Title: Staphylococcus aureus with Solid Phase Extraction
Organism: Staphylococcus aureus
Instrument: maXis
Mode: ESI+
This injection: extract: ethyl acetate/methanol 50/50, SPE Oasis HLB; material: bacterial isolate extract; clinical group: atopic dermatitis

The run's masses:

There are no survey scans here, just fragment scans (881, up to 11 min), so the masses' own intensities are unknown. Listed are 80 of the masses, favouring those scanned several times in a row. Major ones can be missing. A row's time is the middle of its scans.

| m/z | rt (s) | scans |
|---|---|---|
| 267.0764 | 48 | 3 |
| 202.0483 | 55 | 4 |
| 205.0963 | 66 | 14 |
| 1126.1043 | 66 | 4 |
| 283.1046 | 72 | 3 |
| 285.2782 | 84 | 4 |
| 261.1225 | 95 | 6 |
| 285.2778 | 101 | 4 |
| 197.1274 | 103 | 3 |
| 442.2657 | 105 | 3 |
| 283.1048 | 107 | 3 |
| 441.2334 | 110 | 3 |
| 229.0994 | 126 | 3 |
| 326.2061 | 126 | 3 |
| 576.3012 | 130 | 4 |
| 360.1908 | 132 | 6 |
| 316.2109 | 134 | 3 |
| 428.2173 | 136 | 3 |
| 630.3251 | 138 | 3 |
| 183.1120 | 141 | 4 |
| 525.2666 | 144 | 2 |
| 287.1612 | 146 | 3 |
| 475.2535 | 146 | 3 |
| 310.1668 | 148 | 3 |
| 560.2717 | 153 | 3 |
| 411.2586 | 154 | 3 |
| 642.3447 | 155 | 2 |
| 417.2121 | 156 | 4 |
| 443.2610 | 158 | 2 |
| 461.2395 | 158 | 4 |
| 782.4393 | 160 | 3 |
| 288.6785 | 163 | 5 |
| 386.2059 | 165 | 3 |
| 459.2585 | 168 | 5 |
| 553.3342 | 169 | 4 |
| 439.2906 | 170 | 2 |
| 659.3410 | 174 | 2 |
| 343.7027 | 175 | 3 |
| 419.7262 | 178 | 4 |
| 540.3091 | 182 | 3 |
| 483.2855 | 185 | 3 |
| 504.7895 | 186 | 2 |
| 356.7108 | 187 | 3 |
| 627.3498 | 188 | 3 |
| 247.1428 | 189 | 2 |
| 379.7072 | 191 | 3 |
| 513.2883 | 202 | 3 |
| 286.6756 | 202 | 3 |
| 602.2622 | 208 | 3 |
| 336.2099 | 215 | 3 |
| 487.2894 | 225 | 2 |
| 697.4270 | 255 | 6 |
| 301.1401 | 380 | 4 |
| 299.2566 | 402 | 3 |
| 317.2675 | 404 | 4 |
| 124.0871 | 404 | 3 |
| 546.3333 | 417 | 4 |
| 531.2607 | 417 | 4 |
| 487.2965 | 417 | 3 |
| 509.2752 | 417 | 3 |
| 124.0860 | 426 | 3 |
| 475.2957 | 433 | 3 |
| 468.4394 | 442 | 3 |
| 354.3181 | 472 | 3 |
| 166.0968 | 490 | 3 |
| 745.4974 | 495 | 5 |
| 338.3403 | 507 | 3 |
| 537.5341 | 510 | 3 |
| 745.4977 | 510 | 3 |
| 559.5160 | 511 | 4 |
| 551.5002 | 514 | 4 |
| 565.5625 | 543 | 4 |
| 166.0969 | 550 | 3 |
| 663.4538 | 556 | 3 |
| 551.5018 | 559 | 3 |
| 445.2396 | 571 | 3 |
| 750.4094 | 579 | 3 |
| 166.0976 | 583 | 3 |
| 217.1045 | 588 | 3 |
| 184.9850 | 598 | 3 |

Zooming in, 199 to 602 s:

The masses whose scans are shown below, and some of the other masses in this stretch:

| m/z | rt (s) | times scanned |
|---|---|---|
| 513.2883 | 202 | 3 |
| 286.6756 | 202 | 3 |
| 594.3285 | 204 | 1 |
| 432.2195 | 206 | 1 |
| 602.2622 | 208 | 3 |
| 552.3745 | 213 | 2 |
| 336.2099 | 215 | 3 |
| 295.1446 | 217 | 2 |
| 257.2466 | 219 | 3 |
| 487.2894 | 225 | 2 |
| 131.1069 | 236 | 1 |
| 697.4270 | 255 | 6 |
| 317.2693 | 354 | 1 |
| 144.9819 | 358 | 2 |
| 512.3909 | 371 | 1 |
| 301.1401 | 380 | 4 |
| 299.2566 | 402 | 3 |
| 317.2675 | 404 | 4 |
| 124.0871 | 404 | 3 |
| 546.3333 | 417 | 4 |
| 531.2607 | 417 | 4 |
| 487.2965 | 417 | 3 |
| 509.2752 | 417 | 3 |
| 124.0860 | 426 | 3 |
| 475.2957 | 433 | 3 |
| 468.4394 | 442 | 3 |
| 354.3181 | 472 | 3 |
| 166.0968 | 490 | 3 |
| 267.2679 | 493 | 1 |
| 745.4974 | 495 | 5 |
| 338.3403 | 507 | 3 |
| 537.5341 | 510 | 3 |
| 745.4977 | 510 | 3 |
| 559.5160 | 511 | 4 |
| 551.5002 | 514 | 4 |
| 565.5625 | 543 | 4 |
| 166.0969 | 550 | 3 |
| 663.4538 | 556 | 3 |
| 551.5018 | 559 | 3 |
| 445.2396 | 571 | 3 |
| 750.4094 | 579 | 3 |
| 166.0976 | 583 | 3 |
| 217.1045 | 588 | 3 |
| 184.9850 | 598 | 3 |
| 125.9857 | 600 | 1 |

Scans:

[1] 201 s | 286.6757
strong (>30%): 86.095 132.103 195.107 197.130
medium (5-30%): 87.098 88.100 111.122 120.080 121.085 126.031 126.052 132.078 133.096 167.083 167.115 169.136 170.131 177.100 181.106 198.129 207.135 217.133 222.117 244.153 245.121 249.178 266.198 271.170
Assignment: Small ions: 86.095 C5H12N+. Possible markers: 86.095 (leucine or isoleucine immonium).

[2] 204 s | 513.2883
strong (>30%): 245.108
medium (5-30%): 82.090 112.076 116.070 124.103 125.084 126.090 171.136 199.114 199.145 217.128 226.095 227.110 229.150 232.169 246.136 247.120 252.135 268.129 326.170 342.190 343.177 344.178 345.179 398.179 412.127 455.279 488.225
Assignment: Small ions: 116.070 C5H10NO2+.

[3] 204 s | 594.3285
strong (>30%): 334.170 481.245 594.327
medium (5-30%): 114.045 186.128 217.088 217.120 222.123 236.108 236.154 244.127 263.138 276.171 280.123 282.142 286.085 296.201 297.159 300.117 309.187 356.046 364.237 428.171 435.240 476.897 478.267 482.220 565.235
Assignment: Ion formula probably C30H45N5NaO6+. Another ion of the same compound would help confirm this.
Assigned peaks: 186.128 = C13H16N+; 217.088 = C5H14N4NaO4+; 296.201 = C20H26NO+; 482.220 = C24H33N3NaO6+ (loss of C6H12N2); 594.327 = C30H45N5NaO6+ (precursor)

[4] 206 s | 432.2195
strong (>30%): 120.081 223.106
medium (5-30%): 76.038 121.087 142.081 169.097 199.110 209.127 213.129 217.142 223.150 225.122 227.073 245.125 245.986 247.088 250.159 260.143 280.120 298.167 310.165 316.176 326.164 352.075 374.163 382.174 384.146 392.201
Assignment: Small ions: 120.081 C8H10N+, 76.038 C2H6NO2+. Possible markers: 120.081 (phenylalanine immonium).

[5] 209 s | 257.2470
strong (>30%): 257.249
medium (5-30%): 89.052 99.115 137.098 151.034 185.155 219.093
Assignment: Ion formula probably C16H33O2+. A better scan would help confirm this.

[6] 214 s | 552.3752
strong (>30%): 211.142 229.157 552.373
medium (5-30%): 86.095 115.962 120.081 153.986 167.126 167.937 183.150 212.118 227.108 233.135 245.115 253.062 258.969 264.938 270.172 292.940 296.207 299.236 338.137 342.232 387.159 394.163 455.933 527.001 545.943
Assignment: C28H50N5O6+; most likely C28H49N5O6 as [M+H]+. No structure assigned. Class: Carboxylic acids and derivatives. A better scan would help confirm this.
Candidates for C28H49N5O6 [M+H]+, with the chance of each: CCC(C)C(N)C(=O)N1CCCC1C(=O)NC(C(=O)N1CCCC1C(=O)NC(C(=O)O)C(C)CC)C(C)CC (in silico), p=0.13; CC(C)CC(N)C(=O)N1CCCC1C(=O)NC(CC(C)C)C(=O)N1CCCC1C(=O)NC(CC(C)C)C(=O)O, p=0.04; none of these, p=0.83
Assigned peaks: 86.095 = C5H12N+; 120.081 = C8H10N+; 153.986 = C4N3O4+; 183.150 = C10H19N2O+; 211.142 = C11H19N2O2+; 212.118 = C13H14N3+; 227.108 = C15H15O2+; 229.157 = C16H21O+; 233.135 = C11H21O5+; 245.115 = C15H17O3+; 299.236 = C21H31O+; 342.232 = C12H32N5O6+; 552.373 = C28H50N5O6+ (precursor)

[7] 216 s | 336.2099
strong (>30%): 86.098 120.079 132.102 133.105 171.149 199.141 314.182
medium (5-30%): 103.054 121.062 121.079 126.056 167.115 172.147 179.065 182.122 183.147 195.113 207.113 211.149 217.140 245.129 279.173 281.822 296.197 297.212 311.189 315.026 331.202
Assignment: Small ions: 103.054 C8H7+.

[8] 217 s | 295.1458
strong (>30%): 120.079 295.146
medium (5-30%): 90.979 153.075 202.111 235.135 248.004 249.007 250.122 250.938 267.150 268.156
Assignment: Ion formula probably C18H19N2O2+. A better scan would help confirm this.
Assigned peaks: 120.079 = C8H10N+ (loss of C10H9NO2); 250.122 = C17H16NO+ (loss of CH3NO); 267.150 = C17H19N2O+ (loss of CO); 295.146 = C18H19N2O2+ (precursor)

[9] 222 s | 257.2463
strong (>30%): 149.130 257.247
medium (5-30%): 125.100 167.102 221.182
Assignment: Ion formula probably C16H33O2+.

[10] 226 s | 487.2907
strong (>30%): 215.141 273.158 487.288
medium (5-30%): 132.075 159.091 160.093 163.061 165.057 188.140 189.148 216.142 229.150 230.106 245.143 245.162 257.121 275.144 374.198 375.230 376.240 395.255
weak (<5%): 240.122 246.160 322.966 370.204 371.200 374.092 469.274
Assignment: C26H39N4O5+; most likely C26H38N4O5 as [M+H]+. No structure assigned. A better scan would help confirm this.
Assigned peaks: 132.075 = C4H10N3O2+; 159.091 = C10H11N2+; 189.148 = C10H21O3+; 240.122 = C12H18NO4+; 246.160 = C14H20N3O+; 257.121 = C10H17N4O4+; 273.158 = C16H21N2O2+; 376.240 = C24H30N3O+; 469.274 = C26H37N4O4+ (loss of H2O); 487.288 = C26H39N4O5+ (precursor)

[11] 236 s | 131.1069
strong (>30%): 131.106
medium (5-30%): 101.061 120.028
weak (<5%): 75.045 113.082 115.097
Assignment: Ion formula probably C7H15O2+.

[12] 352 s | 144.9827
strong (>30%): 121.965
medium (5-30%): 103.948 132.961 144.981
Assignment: Composition C5H2N2NaS+; not identified further. Some main peaks are unassigned, so the spectrum may be mixed.

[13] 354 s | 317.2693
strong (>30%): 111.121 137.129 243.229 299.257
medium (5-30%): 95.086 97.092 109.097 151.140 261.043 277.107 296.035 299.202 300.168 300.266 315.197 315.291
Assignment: A weak lead: MG 15:0, C18H36O4, [M+H]+. Some main peaks are unassigned, so the spectrum may be mixed.

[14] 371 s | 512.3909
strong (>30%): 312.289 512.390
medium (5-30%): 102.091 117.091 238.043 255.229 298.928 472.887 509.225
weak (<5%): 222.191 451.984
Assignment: Candidate ion formulas, none certain: C29H54NO6+, score 0.26.

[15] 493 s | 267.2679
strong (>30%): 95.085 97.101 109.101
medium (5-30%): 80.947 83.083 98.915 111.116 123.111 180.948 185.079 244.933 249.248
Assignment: Ion formula probably C18H35O+. Possibly formed in the source.
Assigned peaks: 95.085 = C7H11+ (loss of C11H24O); 97.101 = C7H13+ (loss of C11H22O); 109.101 = C8H13+ (loss of C10H22O); 111.116 = C8H15+ (loss of C10H20O)

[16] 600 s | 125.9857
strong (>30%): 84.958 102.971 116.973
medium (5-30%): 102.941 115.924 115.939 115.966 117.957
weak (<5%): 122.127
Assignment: Likely inorganic or metal-containing ion.

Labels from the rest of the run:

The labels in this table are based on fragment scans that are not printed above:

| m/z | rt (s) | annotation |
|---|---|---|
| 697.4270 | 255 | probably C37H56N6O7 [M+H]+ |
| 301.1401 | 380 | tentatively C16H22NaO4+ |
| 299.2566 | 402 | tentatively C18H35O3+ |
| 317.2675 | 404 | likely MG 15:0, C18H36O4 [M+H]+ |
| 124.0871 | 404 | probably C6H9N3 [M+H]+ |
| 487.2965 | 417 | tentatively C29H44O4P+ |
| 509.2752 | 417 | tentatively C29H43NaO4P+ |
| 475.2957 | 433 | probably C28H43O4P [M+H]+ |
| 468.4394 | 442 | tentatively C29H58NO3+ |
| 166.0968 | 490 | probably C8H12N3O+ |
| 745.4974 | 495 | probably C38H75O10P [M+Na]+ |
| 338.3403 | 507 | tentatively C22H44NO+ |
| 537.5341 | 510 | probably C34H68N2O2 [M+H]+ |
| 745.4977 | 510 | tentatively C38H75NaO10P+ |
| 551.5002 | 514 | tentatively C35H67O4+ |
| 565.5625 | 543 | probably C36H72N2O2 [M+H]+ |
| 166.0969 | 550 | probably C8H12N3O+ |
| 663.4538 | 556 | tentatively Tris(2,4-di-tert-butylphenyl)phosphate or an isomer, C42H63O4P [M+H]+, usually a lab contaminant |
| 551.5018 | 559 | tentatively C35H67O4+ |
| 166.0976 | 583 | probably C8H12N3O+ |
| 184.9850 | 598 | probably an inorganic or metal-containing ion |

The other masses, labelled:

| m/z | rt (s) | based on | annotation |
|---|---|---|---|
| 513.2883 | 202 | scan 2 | unlabelled |
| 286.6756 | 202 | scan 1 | unlabelled |
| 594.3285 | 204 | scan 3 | tentatively C30H45N5NaO6+ |
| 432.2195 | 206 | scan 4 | unlabelled |
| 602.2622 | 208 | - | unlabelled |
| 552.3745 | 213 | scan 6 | probably C28H49N5O6 [M+H]+ |
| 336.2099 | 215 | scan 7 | unlabelled |
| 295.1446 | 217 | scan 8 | tentatively C18H19N2O2+ |
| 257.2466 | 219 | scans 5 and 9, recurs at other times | tentatively C16H33O2+ (perhaps background, or a peak's tail) |
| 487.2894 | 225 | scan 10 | probably C26H38N4O5 [M+H]+ |
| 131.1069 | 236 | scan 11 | tentatively C7H15O2+ |
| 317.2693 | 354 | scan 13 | tentatively MG 15:0, C18H36O4 [M+H]+ (the spectrum may be mixed) |
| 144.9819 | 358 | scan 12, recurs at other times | probably C5H2N2NaS+ (the spectrum may be mixed) (perhaps background, or a peak's tail) |
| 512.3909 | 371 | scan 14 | unlabelled |
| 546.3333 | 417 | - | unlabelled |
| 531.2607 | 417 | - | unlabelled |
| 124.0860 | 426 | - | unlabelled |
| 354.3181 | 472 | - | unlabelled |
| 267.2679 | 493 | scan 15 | tentatively C18H35O+ |
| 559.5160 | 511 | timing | probably [M+Na]+ of the molecule that gives 537.5341 (C34H68N2O2) |
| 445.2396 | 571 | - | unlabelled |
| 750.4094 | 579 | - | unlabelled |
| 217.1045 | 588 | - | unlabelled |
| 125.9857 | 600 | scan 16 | probably an inorganic or metal-containing ion |

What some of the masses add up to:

- At 510 s, 2 masses probably come from one molecule, C34H68N2O2: 537.5341 [M+H]+ and 559.5160 [M+Na]+.